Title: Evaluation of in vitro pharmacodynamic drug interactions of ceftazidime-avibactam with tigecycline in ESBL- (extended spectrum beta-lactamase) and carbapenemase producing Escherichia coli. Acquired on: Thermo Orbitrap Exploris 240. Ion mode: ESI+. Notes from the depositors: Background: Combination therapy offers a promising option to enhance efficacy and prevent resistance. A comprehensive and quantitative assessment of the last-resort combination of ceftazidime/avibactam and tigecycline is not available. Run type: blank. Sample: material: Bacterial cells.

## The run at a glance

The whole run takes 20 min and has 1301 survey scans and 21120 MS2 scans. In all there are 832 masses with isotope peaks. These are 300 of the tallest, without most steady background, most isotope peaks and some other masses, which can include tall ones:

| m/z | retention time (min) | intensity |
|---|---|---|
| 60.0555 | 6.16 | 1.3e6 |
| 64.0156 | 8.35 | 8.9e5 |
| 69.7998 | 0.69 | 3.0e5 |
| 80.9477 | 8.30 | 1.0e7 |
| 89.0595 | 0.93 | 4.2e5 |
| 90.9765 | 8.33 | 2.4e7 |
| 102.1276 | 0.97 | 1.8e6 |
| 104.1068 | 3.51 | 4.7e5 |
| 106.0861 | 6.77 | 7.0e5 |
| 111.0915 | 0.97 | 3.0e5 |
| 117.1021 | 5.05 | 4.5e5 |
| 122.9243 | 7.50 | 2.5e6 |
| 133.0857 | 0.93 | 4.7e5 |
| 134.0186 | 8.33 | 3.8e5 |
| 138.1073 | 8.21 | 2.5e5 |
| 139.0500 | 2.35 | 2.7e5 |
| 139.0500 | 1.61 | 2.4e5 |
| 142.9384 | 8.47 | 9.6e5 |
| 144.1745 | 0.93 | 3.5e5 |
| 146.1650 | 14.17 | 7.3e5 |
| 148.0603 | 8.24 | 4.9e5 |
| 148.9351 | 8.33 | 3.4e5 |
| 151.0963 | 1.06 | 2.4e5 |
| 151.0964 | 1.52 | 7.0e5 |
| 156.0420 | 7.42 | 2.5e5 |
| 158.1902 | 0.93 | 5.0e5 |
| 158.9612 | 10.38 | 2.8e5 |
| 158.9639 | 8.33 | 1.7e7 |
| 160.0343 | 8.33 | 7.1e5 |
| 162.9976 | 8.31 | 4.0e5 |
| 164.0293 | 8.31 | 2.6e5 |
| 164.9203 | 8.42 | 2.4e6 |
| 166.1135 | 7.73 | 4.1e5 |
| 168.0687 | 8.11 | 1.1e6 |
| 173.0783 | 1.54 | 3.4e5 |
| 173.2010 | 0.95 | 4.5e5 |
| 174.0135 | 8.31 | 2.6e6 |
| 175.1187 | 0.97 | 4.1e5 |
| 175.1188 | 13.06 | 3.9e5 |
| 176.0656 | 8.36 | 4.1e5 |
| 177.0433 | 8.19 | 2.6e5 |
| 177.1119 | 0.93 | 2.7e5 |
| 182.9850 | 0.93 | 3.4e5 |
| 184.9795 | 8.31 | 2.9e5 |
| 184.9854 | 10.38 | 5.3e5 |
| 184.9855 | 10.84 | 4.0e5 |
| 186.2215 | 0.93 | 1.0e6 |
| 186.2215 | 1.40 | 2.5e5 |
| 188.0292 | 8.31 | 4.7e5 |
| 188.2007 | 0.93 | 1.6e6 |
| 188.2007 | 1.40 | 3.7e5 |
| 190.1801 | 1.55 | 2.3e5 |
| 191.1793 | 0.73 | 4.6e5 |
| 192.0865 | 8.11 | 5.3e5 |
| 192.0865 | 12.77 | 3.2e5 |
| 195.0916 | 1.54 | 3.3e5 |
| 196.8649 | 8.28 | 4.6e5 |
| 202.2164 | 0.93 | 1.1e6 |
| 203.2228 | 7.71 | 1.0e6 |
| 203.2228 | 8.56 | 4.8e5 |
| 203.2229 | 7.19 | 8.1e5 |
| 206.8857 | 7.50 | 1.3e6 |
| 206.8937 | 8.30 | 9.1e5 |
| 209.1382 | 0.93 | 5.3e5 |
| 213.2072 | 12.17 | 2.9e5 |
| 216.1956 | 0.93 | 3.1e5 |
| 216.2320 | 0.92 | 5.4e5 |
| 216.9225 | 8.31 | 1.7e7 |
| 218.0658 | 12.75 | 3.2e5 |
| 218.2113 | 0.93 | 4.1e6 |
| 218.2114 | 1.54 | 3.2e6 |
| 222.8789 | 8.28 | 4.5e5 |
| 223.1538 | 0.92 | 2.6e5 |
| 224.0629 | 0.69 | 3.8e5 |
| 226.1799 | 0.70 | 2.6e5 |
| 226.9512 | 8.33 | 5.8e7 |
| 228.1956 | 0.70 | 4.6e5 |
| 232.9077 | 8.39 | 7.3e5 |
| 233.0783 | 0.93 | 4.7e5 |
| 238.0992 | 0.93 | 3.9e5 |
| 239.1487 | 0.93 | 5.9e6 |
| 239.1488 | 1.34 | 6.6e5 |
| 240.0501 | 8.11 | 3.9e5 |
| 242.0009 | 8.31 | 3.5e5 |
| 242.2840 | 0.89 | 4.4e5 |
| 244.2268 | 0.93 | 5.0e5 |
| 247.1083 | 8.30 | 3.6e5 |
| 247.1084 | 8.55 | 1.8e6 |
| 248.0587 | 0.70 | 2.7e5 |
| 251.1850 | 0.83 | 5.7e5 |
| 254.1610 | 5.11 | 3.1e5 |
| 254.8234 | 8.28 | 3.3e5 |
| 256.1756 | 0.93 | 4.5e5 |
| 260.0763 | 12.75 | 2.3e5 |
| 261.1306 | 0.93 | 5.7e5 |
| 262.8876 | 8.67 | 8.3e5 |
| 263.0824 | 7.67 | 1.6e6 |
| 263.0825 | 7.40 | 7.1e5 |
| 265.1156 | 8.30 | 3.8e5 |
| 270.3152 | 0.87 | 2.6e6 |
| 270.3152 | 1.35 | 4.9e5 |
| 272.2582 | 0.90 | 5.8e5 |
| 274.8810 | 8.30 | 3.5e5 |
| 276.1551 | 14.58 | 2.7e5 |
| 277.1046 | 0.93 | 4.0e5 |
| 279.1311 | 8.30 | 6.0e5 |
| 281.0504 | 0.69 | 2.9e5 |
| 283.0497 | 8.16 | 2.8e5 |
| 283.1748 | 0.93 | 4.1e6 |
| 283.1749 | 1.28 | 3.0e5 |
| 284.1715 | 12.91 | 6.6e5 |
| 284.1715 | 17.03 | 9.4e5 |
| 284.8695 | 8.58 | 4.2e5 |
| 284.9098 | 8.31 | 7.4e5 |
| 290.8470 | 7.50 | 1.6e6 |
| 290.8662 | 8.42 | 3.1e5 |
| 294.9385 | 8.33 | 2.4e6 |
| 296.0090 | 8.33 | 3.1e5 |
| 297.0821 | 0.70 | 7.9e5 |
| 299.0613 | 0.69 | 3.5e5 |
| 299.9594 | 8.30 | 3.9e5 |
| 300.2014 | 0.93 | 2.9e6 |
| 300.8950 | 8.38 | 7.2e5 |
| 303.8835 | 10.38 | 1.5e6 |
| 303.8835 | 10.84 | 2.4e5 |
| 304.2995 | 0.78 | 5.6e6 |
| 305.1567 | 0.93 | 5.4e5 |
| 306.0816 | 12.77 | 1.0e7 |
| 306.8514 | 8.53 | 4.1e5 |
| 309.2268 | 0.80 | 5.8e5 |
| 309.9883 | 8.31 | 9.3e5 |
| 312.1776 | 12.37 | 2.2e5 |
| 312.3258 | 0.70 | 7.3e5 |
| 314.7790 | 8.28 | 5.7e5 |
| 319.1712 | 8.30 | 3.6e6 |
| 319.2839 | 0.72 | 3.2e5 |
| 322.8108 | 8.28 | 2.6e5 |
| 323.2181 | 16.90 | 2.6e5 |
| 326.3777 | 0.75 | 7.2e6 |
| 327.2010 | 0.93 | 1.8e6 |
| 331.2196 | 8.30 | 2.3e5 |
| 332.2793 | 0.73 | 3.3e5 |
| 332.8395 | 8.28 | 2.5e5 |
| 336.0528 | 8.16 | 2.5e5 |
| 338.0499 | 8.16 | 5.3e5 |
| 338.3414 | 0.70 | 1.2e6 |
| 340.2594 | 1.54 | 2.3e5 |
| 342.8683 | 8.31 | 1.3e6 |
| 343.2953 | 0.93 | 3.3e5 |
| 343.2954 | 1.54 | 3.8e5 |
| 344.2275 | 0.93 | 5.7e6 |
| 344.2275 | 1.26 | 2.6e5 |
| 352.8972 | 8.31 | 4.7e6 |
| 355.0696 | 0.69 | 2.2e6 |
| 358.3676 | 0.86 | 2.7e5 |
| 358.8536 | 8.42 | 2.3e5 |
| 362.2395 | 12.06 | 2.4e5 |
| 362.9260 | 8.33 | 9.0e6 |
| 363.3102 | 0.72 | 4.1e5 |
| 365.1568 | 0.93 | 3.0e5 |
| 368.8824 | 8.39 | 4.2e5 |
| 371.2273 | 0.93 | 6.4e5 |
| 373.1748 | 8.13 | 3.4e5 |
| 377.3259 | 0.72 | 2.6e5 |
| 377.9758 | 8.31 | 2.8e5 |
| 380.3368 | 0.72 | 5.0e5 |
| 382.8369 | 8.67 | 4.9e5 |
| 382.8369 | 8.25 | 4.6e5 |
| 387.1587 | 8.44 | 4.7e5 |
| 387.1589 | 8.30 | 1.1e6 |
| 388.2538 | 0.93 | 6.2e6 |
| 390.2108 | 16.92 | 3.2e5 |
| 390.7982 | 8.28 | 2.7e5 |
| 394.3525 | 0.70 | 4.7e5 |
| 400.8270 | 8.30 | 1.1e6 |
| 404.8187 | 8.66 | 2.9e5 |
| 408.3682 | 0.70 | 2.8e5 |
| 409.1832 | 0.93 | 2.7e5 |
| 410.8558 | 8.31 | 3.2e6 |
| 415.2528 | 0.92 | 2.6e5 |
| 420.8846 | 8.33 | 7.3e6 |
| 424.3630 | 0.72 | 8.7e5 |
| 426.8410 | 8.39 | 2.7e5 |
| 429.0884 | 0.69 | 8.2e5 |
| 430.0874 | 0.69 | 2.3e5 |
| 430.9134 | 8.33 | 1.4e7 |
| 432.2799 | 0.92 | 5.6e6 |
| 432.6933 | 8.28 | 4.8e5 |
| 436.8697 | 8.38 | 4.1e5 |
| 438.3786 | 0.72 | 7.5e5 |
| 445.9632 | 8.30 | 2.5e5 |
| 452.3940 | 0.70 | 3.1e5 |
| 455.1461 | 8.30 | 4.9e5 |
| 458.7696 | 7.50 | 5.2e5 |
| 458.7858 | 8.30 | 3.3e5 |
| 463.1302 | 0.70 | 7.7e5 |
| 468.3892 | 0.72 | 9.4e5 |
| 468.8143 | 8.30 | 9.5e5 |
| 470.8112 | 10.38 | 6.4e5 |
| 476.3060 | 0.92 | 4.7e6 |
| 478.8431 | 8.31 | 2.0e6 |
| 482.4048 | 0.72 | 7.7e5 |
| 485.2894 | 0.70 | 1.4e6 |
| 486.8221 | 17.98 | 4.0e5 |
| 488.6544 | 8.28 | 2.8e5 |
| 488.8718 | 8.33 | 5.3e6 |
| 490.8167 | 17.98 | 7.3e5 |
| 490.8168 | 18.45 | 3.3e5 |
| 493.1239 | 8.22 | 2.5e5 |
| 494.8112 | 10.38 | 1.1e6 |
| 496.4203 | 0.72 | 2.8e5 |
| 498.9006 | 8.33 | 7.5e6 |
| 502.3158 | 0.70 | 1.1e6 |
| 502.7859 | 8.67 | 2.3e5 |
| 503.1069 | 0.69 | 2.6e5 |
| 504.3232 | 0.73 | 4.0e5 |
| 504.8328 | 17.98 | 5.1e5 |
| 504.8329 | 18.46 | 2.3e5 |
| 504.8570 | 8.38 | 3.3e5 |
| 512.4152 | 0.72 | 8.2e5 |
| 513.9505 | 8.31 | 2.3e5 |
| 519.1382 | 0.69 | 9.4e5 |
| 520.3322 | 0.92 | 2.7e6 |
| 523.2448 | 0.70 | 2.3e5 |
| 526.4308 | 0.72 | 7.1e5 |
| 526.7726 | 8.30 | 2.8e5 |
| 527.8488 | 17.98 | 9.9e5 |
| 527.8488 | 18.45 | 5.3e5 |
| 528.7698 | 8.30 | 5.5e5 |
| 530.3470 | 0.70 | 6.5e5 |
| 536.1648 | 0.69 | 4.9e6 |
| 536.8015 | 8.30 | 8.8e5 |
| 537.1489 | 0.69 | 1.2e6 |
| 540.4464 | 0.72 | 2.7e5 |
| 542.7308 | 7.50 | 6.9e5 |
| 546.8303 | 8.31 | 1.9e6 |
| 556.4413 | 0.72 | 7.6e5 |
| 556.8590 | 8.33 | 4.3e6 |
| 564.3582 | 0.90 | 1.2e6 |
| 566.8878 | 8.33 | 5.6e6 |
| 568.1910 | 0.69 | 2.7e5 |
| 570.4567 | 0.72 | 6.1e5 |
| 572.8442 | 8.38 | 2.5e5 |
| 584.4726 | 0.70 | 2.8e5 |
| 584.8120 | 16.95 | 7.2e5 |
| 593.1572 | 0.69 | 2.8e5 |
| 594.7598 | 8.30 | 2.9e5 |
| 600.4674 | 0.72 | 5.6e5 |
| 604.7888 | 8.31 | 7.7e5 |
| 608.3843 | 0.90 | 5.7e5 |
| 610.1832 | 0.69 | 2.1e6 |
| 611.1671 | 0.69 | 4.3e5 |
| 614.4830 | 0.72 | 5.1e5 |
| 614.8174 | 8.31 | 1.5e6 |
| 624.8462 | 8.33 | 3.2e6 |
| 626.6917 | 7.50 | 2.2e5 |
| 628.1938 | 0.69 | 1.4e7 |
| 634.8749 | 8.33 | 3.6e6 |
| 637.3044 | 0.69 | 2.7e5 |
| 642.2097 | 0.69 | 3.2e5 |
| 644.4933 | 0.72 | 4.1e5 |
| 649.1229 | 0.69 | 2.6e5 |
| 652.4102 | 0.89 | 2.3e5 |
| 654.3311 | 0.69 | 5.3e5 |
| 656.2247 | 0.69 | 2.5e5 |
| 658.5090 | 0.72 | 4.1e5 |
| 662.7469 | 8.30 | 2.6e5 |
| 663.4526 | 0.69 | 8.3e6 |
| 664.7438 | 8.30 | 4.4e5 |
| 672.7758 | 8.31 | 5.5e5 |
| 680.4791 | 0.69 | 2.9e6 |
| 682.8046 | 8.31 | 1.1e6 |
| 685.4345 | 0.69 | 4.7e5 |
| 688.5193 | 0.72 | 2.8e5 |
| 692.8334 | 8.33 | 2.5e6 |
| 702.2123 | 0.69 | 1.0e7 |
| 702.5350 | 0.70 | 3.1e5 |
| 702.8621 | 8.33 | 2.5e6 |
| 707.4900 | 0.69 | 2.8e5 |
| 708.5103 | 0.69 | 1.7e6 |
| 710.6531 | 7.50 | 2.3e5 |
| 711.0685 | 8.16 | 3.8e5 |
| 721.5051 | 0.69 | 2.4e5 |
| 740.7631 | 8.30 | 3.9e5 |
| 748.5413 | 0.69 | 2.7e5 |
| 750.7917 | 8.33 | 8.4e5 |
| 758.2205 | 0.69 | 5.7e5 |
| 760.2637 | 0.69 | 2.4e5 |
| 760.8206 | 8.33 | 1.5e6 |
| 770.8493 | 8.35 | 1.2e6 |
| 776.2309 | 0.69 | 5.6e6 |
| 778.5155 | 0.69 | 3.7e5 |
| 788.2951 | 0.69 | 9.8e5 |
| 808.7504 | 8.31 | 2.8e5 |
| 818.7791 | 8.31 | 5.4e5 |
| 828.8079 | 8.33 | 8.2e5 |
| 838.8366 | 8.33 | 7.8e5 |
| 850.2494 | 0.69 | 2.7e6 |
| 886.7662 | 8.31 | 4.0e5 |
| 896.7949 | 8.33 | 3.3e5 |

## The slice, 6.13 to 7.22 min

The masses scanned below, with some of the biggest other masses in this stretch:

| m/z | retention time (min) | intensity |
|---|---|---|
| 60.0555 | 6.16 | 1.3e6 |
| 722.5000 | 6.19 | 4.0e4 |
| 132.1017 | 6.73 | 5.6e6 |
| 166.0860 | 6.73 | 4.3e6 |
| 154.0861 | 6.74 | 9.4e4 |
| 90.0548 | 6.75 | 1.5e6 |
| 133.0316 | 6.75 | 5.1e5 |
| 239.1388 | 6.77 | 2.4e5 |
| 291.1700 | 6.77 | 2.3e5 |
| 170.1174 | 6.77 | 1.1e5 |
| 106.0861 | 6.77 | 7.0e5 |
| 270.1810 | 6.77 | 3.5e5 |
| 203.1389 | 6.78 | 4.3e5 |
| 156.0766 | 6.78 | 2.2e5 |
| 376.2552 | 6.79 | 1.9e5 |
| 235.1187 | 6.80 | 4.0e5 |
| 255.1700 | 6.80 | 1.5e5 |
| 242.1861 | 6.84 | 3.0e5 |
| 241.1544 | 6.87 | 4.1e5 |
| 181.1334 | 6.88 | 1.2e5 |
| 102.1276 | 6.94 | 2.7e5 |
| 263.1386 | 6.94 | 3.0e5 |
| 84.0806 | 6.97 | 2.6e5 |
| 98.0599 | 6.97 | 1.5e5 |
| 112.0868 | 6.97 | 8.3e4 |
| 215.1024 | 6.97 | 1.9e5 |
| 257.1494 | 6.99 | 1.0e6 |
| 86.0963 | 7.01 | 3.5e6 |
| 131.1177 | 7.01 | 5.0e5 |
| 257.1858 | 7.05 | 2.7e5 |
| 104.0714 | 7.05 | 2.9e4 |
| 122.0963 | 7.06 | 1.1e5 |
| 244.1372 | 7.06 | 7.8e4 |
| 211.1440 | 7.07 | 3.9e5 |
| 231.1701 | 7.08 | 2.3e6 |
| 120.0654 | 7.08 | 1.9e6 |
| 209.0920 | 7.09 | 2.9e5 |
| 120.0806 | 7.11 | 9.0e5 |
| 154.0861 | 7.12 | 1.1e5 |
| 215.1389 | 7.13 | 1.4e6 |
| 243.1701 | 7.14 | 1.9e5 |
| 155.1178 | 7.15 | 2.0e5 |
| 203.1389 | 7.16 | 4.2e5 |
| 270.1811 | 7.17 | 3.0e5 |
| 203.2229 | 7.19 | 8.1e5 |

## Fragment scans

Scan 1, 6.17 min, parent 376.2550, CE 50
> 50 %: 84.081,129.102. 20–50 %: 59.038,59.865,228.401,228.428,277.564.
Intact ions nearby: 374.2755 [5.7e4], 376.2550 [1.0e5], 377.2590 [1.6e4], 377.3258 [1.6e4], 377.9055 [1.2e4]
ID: Ion formula probably C16H34N5O5+. Confidence 0.62.
Peak assignments: 84.081 = C5H10N+; 129.102 = C6H13N2O+
Structure candidates for C16H33N5O5 [M+H]+, most likely first: Lys-Lys-Thr, CC(O)C(NC(=O)C(CCCCN)NC(=O)C(N)CCCCN)C(=O)O (0.27); threonyllysyllysine, CC(O)C(N)C(=O)NC(CCCCN)C(=O)NC(CCCCN)C(=O)O (0.08); lysylthreonyllysine, CC(O)C(NC(=O)C(N)CCCCN)C(=O)NC(CCCCN)C(=O)O (0.06); not listed (0.59)

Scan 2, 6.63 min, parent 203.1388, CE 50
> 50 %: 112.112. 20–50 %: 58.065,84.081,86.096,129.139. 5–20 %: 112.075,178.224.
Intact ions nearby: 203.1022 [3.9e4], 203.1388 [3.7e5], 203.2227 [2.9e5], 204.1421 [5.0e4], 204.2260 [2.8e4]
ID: The ion is C9H19N2O3+. Confidence 1.00.
Peak assignments: 58.065 = C3H8N+; 84.081 = C5H10N+; 86.096 = C5H12N+; 112.075 = C6H10NO+; 112.112 = C7H14N+; 129.139 = C7H17N2+

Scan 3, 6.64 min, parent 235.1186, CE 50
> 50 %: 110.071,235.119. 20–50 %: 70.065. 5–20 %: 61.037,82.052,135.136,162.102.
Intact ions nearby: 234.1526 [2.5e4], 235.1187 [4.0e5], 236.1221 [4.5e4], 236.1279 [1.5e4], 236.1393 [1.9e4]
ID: The ion is C11H15N4O2+. Confidence 1.00. Likely class: Carboxylic acids and derivatives.
Peak assignments: 70.065 = C4H8N+; 110.071 = C5H8N3+; 162.102 = C9H12N3+; 235.119 = precursor

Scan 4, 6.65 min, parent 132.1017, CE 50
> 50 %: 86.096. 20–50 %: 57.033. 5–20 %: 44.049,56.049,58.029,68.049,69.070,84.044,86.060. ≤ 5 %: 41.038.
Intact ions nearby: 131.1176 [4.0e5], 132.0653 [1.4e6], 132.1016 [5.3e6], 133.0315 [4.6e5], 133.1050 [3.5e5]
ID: The ion is C6H14NO2+. Confidence 1.00. Likely class: Carboxylic acids and derivatives.
Peak assignments: 41.038 = C3H5+; 44.049 = C2H6N+; 56.049 = C3H6N+; 57.033 = C3H5O+; 58.029 = C2H4NO+; 68.049 = C4H6N+; 69.070 = C5H9+; 84.044 = C4H6NO+; 86.060 = C4H8NO+; 86.096 = C5H12N+

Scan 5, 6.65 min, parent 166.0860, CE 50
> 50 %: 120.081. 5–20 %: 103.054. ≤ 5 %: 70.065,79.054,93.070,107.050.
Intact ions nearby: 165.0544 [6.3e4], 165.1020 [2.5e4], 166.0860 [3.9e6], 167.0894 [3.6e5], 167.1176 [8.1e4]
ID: C9H11NO2, seen as [M+H]+. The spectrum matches Phenylalanine, NC(Cc1ccccc1)C(=O)O (MSI level 2). No standard was run, so an isomer is possible.
Peak assignments: 79.054 = C6H7+; 93.070 = C7H9+; 103.054 = C8H7+; 107.050 = C7H7O+; 120.081 = C8H10N+

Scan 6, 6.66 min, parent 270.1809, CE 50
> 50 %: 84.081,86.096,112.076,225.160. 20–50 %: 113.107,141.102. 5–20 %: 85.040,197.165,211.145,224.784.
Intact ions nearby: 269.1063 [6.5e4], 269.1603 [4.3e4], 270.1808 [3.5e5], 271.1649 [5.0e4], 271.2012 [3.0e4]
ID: The ion is C13H24N3O3+. Confidence 0.94. Likely class: Carboxylic acids and derivatives.
Peak assignments: 84.081 = C5H10N+; 85.040 = C3H5N2O+; 86.096 = C5H12N+; 112.076 = C6H10NO+; 113.107 = C6H13N2+; 141.102 = C7H13N2O+; 197.165 = C11H21N2O+; 211.145 = C11H19N2O2+; 225.160 = C12H21N2O2+

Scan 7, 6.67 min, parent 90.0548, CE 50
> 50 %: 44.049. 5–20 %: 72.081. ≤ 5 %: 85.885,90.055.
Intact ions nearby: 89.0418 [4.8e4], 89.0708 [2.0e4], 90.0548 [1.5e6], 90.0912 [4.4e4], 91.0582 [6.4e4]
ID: The ion is C3H8NO2+. Confidence 1.00.
Peak assignments: 44.049 = C2H6N+; 90.055 = precursor
Structure candidates for C3H7NO2 [M+H]+, most likely first: Alanine, CC(N)C(=O)O (0.26); Sarcosine, CNCC(=O)O (0.04); beta-Alanine, NCCC(=O)O (0.03); not listed (0.67)

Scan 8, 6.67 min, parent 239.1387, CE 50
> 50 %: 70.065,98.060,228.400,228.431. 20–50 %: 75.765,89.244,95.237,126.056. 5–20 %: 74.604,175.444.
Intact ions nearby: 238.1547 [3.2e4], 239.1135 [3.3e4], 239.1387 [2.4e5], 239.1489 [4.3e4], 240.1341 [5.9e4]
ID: The ion is C12H19N2O3+. Much of the strong signal is not assigned to this ion.

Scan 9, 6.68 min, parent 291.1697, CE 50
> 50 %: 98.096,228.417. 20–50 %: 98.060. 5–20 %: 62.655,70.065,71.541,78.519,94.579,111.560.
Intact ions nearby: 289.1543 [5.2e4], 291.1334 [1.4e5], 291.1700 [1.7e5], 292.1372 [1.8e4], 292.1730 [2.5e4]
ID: [M+H]+ of C16H22N2O3; a weak lead is ethyl piperidinoacetylaminobenzoate, CCOC(=O)c1ccc(NC(=O)CN2CCCCC2)cc1 or something close to it. Confidence 0.52. Likely class: Benzene and substituted derivatives.
Peak assignments: 70.065 = C4H8N+; 98.060 = C5H8NO+; 98.096 = C6H12N+
Structure candidates for C16H22N2O3 [M+H]+, most likely first: ethyl piperidinoacetylaminobenzoate, CCOC(=O)c1ccc(NC(=O)CN2CCCCC2)cc1 (0.38); CN1CCCCC1C(=O)NC(Cc1ccccc1)C(=O)O (0.05); not listed (0.57)

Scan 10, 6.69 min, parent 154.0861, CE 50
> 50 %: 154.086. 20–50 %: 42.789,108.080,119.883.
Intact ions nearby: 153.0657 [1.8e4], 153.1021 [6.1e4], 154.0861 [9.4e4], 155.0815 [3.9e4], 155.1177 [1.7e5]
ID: Ion formula probably C8H12NO2+. A better scan would help confirm this.

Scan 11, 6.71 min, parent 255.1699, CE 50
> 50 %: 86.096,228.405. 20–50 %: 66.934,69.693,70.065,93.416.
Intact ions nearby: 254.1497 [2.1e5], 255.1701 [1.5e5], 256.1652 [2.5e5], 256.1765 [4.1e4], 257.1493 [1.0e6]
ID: Ion formula probably C13H23N2O3+. A better scan would help confirm this. Confidence 0.79.
Peak assignments: 70.065 = C4H8N+; 86.096 = C5H12N+

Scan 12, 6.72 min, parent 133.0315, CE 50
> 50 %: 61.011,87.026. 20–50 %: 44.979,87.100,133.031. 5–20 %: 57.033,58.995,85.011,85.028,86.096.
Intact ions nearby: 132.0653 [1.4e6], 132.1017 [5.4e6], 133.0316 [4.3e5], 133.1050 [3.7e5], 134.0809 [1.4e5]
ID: Likely formula C5H8O2S ([M+H]+, ion C5H9O2S+). Confidence 0.73. The spectrum may be mixed.
Peak assignments: 44.979 = CHS+; 57.033 = C3H5O+; 58.995 = C2H3S+; 61.011 = C2H5S+; 85.011 = C4H5S+; 85.028 = C4H5O2+; 87.026 = C4H7S+; 133.031 = precursor
Structure candidates for C5H8O2S [M+H]+, most likely first: 3-methylsulfanyloxolan-2-one, CSC1CCOC1=O (0.19); not listed (0.81)

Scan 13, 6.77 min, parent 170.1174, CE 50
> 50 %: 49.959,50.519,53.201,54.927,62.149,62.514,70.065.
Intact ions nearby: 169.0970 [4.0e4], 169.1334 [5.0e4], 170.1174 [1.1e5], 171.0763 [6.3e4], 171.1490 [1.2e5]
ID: Likely formula C9H15NO2 ([M+H]+, ion C9H16NO2+). Much of the strong signal is not assigned to this ion.

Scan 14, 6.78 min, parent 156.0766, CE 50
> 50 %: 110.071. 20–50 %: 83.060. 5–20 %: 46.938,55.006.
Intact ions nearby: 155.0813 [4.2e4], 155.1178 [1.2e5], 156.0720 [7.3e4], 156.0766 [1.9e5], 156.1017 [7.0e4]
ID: The ion is C6H10N3O2+. Confidence 1.00.
Peak assignments: 83.060 = C4H7N2+; 110.071 = C5H8N3+

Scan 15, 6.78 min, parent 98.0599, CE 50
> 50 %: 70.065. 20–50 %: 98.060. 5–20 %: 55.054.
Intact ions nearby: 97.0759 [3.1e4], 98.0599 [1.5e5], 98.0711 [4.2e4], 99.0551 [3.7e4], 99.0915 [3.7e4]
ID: The ion is C5H8NO+. Confidence 1.00.
Peak assignments: 55.054 = C4H7+; 70.065 = C4H8N+; 98.060 = precursor
Structure candidates for C5H9NO2 [M+H-H2O]+, most likely first: Proline, O=C(O)C1CCCN1 (0.14); not listed (0.86)

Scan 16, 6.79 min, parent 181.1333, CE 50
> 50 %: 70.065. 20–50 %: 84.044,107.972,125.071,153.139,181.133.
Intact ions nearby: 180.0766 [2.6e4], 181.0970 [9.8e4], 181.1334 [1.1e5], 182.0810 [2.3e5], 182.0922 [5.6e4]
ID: The ion is C10H17N2O+. Confidence 1.00.
Peak assignments: 70.065 = C4H8N+; 84.044 = C4H6NO+; 125.071 = C6H9N2O+; 153.139 = C9H17N2+; 181.133 = precursor

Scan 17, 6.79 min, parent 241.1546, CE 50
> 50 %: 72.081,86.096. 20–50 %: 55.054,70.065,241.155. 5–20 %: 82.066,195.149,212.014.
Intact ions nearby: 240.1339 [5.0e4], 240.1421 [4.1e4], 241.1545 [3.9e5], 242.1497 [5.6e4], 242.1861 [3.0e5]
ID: The ion is C12H21N2O3+. Confidence 1.00. Likely class: Carboxylic acids and derivatives.
Peak assignments: 55.054 = C4H7+; 70.065 = C4H8N+; 72.081 = C4H10N+; 82.066 = C5H8N+; 86.096 = C5H12N+; 195.149 = C11H19N2O+; 241.155 = precursor

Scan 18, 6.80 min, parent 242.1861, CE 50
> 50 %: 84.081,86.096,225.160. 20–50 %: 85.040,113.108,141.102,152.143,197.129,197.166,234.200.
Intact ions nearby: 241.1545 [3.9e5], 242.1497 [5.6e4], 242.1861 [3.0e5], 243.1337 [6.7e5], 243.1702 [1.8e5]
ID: The ion is C12H24N3O2+. Confidence 0.98.
Peak assignments: 84.081 = C5H10N+; 85.040 = C3H5N2O+; 86.096 = C5H12N+; 113.108 = C6H13N2+; 141.102 = C7H13N2O+; 152.143 = C10H18N+; 197.129 = C10H17N2O2+; 225.160 = C12H21N2O2+

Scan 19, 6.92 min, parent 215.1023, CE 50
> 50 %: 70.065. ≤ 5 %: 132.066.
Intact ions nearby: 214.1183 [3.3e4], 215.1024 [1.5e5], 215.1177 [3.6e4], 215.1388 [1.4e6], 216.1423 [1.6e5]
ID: Likely formula C9H14N2O4 ([M+H]+, ion C9H15N2O4+). Confidence 0.88. Likely class: Carboxylic acids and derivatives. The spectrum may be mixed.
Peak assignments: 70.065 = C4H8N+

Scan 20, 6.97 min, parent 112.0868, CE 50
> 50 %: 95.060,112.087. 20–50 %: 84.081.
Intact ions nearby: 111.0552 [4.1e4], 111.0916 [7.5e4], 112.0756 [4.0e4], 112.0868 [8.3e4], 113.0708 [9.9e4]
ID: Likely formula C5H9N3 ([M+H]+, ion C5H10N3+). Confidence 0.99.
Peak assignments: 95.060 = C5H7N2+; 112.087 = precursor
Structure candidates for C5H9N3 [M+H]+, most likely first: Histamine, NCCc1c[nH]cn1 (0.15); not listed (0.85)

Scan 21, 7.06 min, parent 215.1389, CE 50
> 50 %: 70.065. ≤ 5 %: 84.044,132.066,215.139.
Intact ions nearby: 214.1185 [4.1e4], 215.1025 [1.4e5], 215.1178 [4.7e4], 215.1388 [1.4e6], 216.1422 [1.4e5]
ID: [M+H]+ of C10H18N2O3; probably H-Pro-Val-OH, CC(C)C(NC(=O)C1CCCN1)C(=O)O or a near isomer. Confidence 0.78. Likely class: Carboxylic acids and derivatives.
Peak assignments: 70.065 = C4H8N+; 132.066 = C5H10NO3+; 215.139 = precursor

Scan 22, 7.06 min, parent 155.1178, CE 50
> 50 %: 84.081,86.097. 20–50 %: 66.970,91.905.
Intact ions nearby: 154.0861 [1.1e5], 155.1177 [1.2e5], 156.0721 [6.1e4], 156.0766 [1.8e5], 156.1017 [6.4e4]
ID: Likely formula C8H14N2O ([M+H]+, ion C8H15N2O+). Confidence 0.71.
Peak assignments: 84.081 = C5H10N+; 86.097 = C5H12N+

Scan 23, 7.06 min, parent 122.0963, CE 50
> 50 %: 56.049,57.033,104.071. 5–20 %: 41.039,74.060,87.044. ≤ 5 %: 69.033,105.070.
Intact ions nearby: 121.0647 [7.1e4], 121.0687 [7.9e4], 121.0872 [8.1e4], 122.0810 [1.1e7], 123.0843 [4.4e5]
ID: The ion is C8H12N+. The spectrum may be mixed.

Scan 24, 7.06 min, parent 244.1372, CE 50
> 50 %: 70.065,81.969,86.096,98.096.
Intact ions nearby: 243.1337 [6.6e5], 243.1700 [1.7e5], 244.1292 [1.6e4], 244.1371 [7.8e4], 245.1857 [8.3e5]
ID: The ion is C11H19N2O4+. The selected precursor is its M+1 isotope peak. Confidence 0.97. The spectrum may be mixed.

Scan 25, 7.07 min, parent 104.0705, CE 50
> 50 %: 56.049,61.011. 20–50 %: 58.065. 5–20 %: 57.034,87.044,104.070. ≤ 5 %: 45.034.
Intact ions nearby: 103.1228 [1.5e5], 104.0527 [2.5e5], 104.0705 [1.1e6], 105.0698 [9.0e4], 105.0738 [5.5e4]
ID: Likely formula C4H9NO2 ([M+H]+, ion C4H10NO2+). Confidence 0.86.
Peak assignments: 45.034 = C2H5O+; 56.049 = C3H6N+; 57.034 = C3H5O+; 58.065 = C3H8N+; 87.044 = C4H7O2+; 104.070 = precursor
Structure candidates for C4H9NO2 [M+H]+, most likely first: (3-aminooxetan-3-yl)methanol, NC1(CO)COC1 (0.11); not listed (0.89)

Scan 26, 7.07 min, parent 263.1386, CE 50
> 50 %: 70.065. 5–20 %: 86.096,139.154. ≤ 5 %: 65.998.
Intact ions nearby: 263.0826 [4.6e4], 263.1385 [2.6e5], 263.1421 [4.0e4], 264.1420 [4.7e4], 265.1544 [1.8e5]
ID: Ion formula probably C14H19N2O3+. Confidence 0.64.
Peak assignments: 70.065 = C4H8N+; 86.096 = C5H12N+
Structure candidates for C14H18N2O3 [M+H]+, most likely first: Prolylyphenylalanine, O=C(O)C(Cc1ccccc1)NC(=O)C1CCCN1 (0.18); not listed (0.82)

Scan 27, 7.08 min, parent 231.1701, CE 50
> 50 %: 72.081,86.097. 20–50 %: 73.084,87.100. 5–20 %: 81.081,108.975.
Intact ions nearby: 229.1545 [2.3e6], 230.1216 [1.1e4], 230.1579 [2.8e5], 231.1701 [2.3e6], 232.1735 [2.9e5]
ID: Likely formula C11H22N2O3 ([M+H]+, ion C11H23N2O3+). Confidence 0.97. Likely class: Carboxylic acids and derivatives.
Peak assignments: 72.081 = C4H10N+; 86.097 = C5H12N+
Structure candidates for C11H22N2O3 [M+H]+, most likely first: Valylleucine, CC(C)CC(NC(=O)C(N)C(C)C)C(=O)O (0.13); ValylIsoleucine, CCC(C)C(NC(=O)C(N)C(C)C)C(=O)O (0.09); not listed (0.78)

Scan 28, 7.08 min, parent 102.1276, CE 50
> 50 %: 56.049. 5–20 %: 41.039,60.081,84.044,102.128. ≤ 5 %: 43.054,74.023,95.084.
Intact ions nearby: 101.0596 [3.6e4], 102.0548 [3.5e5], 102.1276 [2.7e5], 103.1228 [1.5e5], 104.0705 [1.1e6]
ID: The ion is C6H16N+. The spectrum may be mixed.

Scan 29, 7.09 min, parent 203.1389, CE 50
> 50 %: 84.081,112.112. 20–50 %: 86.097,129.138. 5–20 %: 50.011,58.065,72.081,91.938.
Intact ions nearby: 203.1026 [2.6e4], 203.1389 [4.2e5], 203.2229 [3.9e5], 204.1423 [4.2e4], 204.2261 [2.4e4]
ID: Likely formula C9H18N2O3 ([M+H]+, ion C9H19N2O3+). Confidence 0.72. The spectrum may be mixed.
Peak assignments: 58.065 = C3H8N+; 72.081 = C4H10N+; 84.081 = C5H10N+; 86.097 = C5H12N+; 112.112 = C7H14N+; 129.138 = C7H17N2+

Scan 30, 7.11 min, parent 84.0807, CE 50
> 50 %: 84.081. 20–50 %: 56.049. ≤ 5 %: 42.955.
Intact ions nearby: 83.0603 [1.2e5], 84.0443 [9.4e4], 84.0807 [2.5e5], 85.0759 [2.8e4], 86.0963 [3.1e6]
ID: The ion is C5H10N+. A better scan would help confirm this. Confidence 0.98.
Peak assignments: 56.049 = C3H6N+; 84.081 = precursor

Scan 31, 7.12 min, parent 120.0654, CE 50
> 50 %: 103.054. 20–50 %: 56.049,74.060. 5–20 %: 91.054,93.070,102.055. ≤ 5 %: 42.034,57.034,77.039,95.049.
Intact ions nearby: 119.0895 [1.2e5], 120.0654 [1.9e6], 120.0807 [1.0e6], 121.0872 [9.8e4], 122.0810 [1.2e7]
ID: The ion is C4H10NO3+.

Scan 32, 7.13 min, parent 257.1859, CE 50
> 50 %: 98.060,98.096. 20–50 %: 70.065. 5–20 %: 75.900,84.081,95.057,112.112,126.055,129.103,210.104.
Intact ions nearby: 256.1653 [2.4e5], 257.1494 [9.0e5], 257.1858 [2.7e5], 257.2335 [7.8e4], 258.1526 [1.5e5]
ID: The ion is C13H25N2O3+. Confidence 0.97. Likely class: Carboxylic acids and derivatives.
Peak assignments: 70.065 = C4H8N+; 84.081 = C5H10N+; 98.060 = C5H8NO+; 98.096 = C6H12N+; 112.112 = C7H14N+; 126.055 = C6H8NO2+; 129.103 = C6H13N2O+

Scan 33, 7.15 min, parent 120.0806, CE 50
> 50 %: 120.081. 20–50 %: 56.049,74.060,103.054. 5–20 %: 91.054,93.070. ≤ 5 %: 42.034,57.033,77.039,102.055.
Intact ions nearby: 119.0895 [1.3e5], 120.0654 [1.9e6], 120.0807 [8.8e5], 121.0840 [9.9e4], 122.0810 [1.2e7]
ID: The ion is C8H10N+. May be an in-source fragment. Confidence 1.00.
Peak assignments: 42.034 = C2H4N+; 56.049 = C3H6N+; 77.039 = C6H5+; 91.054 = C7H7+; 93.070 = C7H9+; 103.054 = C8H7+; 120.081 = precursor

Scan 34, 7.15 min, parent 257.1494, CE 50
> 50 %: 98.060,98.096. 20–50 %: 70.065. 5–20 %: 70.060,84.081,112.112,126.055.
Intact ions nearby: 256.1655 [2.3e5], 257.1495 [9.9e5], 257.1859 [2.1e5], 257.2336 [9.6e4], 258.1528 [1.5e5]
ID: Likely formula C12H20N2O4 ([M+H]+, ion C12H21N2O4+). Confidence 0.74. Likely class: Carboxylic acids and derivatives.
Peak assignments: 70.065 = C4H8N+; 84.081 = C5H10N+; 98.060 = C5H8NO+; 98.096 = C6H12N+; 112.112 = C7H14N+; 126.055 = C6H8NO2+
Structure candidates for C12H20N2O4 [M+H]+, most likely first: CCC(C)C(NC(=O)CN1CCCC1=O)C(=O)O (0.10); CC(C)CC(NC(=O)C1CCCN1C=O)C(=O)O (in silico) (0.06); CCC(C)C(NC(=O)C1CCCN1C=O)C(=O)O (in silico) (0.05); CC(C)CC(NC(=O)CN1CCCC1=O)C(=O)O (0.03); not listed (0.76)

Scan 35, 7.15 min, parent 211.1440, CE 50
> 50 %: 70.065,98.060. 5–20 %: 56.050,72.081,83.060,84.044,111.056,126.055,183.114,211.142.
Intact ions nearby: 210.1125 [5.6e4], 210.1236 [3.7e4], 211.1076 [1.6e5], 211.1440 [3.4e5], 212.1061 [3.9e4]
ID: The ion is C11H19N2O2+. Confidence 1.00. Likely class: Carboxylic acids and derivatives.
Peak assignments: 56.050 = C3H6N+; 70.065 = C4H8N+; 72.081 = C4H10N+; 83.060 = C4H7N2+; 84.044 = C4H6NO+; 98.060 = C5H8NO+; 111.056 = C5H7N2O+; 126.055 = C6H8NO2+; 211.142 = precursor

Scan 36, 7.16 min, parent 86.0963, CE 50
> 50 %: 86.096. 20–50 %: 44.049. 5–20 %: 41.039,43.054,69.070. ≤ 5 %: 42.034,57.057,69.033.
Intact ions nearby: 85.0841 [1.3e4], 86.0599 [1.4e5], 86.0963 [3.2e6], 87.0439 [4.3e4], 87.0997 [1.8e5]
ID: The ion is C5H12N+. May be an in-source fragment. Confidence 1.00.
Peak assignments: 41.039 = C3H5+; 42.034 = C2H4N+; 43.054 = C3H7+; 44.049 = C2H6N+; 69.070 = C5H9+; 86.096 = precursor

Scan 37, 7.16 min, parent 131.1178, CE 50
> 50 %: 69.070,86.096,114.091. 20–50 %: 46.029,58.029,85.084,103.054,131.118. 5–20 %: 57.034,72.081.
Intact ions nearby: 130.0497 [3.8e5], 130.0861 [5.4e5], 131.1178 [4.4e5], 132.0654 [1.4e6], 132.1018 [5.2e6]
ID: Likely formula C6H14N2O ([M+H]+, ion C6H15N2O+). Confidence 0.97. Likely class: Carboxylic acids and derivatives.
Peak assignments: 46.029 = CH4NO+; 57.034 = C3H5O+; 58.029 = C2H4NO+; 69.070 = C5H9+; 72.081 = C4H10N+; 86.096 = C5H12N+; 114.091 = C6H12NO+; 131.118 = precursor
Structure candidates for C6H14N2O [M+H]+, most likely first: N-(5-aminopentyl)formamide, NCCCCCNC=O (0.45); not listed (0.55)

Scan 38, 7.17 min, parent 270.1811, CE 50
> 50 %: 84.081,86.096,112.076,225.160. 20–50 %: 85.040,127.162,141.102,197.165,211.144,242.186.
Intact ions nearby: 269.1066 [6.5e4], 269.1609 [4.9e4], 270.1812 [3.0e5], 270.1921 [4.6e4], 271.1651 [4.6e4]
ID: The ion is C13H24N3O3+. Confidence 0.94. Likely class: Carboxylic acids and derivatives.
Peak assignments: 84.081 = C5H10N+; 85.040 = C3H5N2O+; 86.096 = C5H12N+; 112.076 = C6H10NO+; 141.102 = C7H13N2O+; 197.165 = C11H21N2O+; 211.144 = C11H19N2O2+; 225.160 = C12H21N2O2+; 242.186 = C12H24N3O2+

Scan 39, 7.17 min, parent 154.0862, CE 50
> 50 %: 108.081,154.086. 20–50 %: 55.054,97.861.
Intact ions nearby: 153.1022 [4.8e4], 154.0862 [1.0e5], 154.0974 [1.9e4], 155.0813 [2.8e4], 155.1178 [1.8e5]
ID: The ion is C8H12NO2+. Confidence 0.99.
Peak assignments: 55.054 = C4H7+; 108.081 = C7H10N+; 154.086 = precursor

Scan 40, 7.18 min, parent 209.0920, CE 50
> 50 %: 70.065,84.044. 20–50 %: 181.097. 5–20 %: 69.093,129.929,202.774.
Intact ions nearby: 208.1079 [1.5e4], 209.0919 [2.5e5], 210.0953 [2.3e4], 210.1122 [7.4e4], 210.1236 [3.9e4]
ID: The ion is C10H13N2O3+. Confidence 1.00. Likely class: Carboxylic acids and derivatives.
Peak assignments: 70.065 = C4H8N+; 84.044 = C4H6NO+; 181.097 = C9H13N2O2+
Structure candidates, most likely first: 1,7-diazatricyclo[7.3.0.03,7]dodecane-2,6,8-trione, O=C1C2CCC(=O)N2C(=O)C2CCCN12 as [M+H]+ (0.21); Cyclo(Pro-Glu), O=C(O)CCC1NC(=O)C2CCCN2C1=O as [M+H-H2O]+ (0.10); PyroGlu-Pro, O=C1CCC(C(=O)N2CCCC2C(=O)O)N1 as [M+H-H2O]+ (0.06); not listed (0.63)

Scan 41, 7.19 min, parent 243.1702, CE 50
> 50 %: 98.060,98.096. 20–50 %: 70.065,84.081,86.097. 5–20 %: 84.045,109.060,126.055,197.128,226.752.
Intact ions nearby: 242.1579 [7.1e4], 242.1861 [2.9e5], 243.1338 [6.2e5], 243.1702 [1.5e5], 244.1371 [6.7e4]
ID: The ion is C12H23N2O3+. Confidence 0.96.
Peak assignments: 70.065 = C4H8N+; 84.045 = C4H6NO+; 84.081 = C5H10N+; 86.097 = C5H12N+; 98.060 = C5H8NO+; 98.096 = C6H12N+; 109.060 = C2H9N2O3+; 126.055 = C6H8NO2+; 197.128 = C10H17N2O2+

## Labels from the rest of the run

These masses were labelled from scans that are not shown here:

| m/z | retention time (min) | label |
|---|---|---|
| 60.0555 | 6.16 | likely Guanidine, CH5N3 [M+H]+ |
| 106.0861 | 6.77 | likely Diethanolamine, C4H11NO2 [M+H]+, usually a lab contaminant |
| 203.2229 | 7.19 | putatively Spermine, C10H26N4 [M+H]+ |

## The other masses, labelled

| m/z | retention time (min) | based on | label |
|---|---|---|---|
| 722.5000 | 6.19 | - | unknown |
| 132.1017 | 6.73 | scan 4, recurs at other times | C6H14NO2+ (perhaps background, or a peak's tail) |
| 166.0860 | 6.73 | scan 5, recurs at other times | putatively Phenylalanine, C9H11NO2 [M+H]+ (perhaps background, or a peak's tail) |
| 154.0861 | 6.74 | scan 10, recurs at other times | tentatively C8H12NO2+ (perhaps background, or a peak's tail) |
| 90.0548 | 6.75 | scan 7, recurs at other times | C3H8NO2+ (perhaps background, or a peak's tail) |
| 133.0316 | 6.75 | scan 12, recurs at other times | probably C5H8O2S [M+H]+ (the spectrum may be mixed) (perhaps background, or a peak's tail) |
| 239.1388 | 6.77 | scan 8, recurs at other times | probably C12H19N2O3+ (the spectrum may be mixed) (perhaps background, or a peak's tail) |
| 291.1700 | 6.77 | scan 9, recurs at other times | tentatively ethyl piperidinoacetylaminobenzoate or an isomer, C16H22N2O3 [M+H]+ (perhaps background, or a peak's tail) |
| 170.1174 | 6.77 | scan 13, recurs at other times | probably C9H15NO2 [M+H]+ (the spectrum may be mixed) (perhaps background, or a peak's tail) |
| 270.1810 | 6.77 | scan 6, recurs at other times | C13H24N3O3+ (perhaps background, or a peak's tail) |
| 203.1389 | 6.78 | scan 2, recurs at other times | C9H19N2O3+ (perhaps background, or a peak's tail) |
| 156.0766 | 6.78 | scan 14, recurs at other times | C6H10N3O2+ (perhaps background, or a peak's tail) |
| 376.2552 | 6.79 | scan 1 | tentatively C16H34N5O5+ |
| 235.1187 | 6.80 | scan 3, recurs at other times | C11H15N4O2+ (perhaps background, or a peak's tail) |
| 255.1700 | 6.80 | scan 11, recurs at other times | tentatively C13H23N2O3+ (perhaps background, or a peak's tail) |
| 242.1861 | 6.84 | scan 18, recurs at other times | C12H24N3O2+ (perhaps background, or a peak's tail) |
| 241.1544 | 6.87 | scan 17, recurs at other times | C12H21N2O3+ (perhaps background, or a peak's tail) |
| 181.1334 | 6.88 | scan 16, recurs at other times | C10H17N2O+ (perhaps background, or a peak's tail) |
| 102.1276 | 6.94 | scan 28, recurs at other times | probably C6H16N+ (the spectrum may be mixed) (perhaps background, or a peak's tail) |
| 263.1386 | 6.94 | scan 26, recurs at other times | tentatively C14H19N2O3+ (perhaps background, or a peak's tail) |
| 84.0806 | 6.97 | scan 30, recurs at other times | probably C5H10N+ (perhaps background, or a peak's tail) |
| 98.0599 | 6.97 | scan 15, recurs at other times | C5H8NO+ (perhaps background, or a peak's tail) |
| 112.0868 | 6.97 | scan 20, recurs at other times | probably C5H9N3 [M+H]+ (perhaps background, or a peak's tail) |
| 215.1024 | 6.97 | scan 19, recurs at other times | probably C9H14N2O4 [M+H]+ (the spectrum may be mixed) (perhaps background, or a peak's tail) |
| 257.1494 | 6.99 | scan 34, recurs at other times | probably C12H20N2O4 [M+H]+ (perhaps background, or a peak's tail) |
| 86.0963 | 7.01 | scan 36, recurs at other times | C5H12N+ (perhaps background, or a peak's tail) |
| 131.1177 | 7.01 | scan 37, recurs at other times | probably C6H14N2O [M+H]+ (perhaps background, or a peak's tail) |
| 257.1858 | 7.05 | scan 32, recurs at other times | C13H25N2O3+ (perhaps background, or a peak's tail) |
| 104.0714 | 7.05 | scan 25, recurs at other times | probably C4H9NO2 [M+H]+ (perhaps background, or a peak's tail) |
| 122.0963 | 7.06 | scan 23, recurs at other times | probably C8H12N+ (the spectrum may be mixed) (perhaps background, or a peak's tail) |
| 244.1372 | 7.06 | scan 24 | perhaps an isotope peak of C11H19N2O4+ |
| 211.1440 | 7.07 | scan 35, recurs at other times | C11H19N2O2+ (perhaps background, or a peak's tail) |
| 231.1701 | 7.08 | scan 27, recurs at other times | probably C11H22N2O3 [M+H]+ (perhaps background, or a peak's tail) |
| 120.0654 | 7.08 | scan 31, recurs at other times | probably C4H10NO3+ (perhaps background, or a peak's tail) |
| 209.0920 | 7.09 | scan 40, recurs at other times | C10H13N2O3+ (perhaps background, or a peak's tail) |
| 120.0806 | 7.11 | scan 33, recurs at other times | C8H10N+ (perhaps background, or a peak's tail) |
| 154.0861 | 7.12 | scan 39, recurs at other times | C8H12NO2+ (perhaps background, or a peak's tail) |
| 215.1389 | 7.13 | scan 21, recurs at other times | likely H-Pro-Val-OH or an isomer, C10H18N2O3 [M+H]+ (perhaps background, or a peak's tail) |
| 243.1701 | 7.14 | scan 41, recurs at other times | C12H23N2O3+ (perhaps background, or a peak's tail) |
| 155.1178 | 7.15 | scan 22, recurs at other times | probably C8H14N2O [M+H]+ (perhaps background, or a peak's tail) |
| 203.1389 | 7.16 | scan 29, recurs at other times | probably C9H18N2O3 [M+H]+ (the spectrum may be mixed) (perhaps background, or a peak's tail) |
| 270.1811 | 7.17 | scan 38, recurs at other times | C13H24N3O3+ (perhaps background, or a peak's tail) |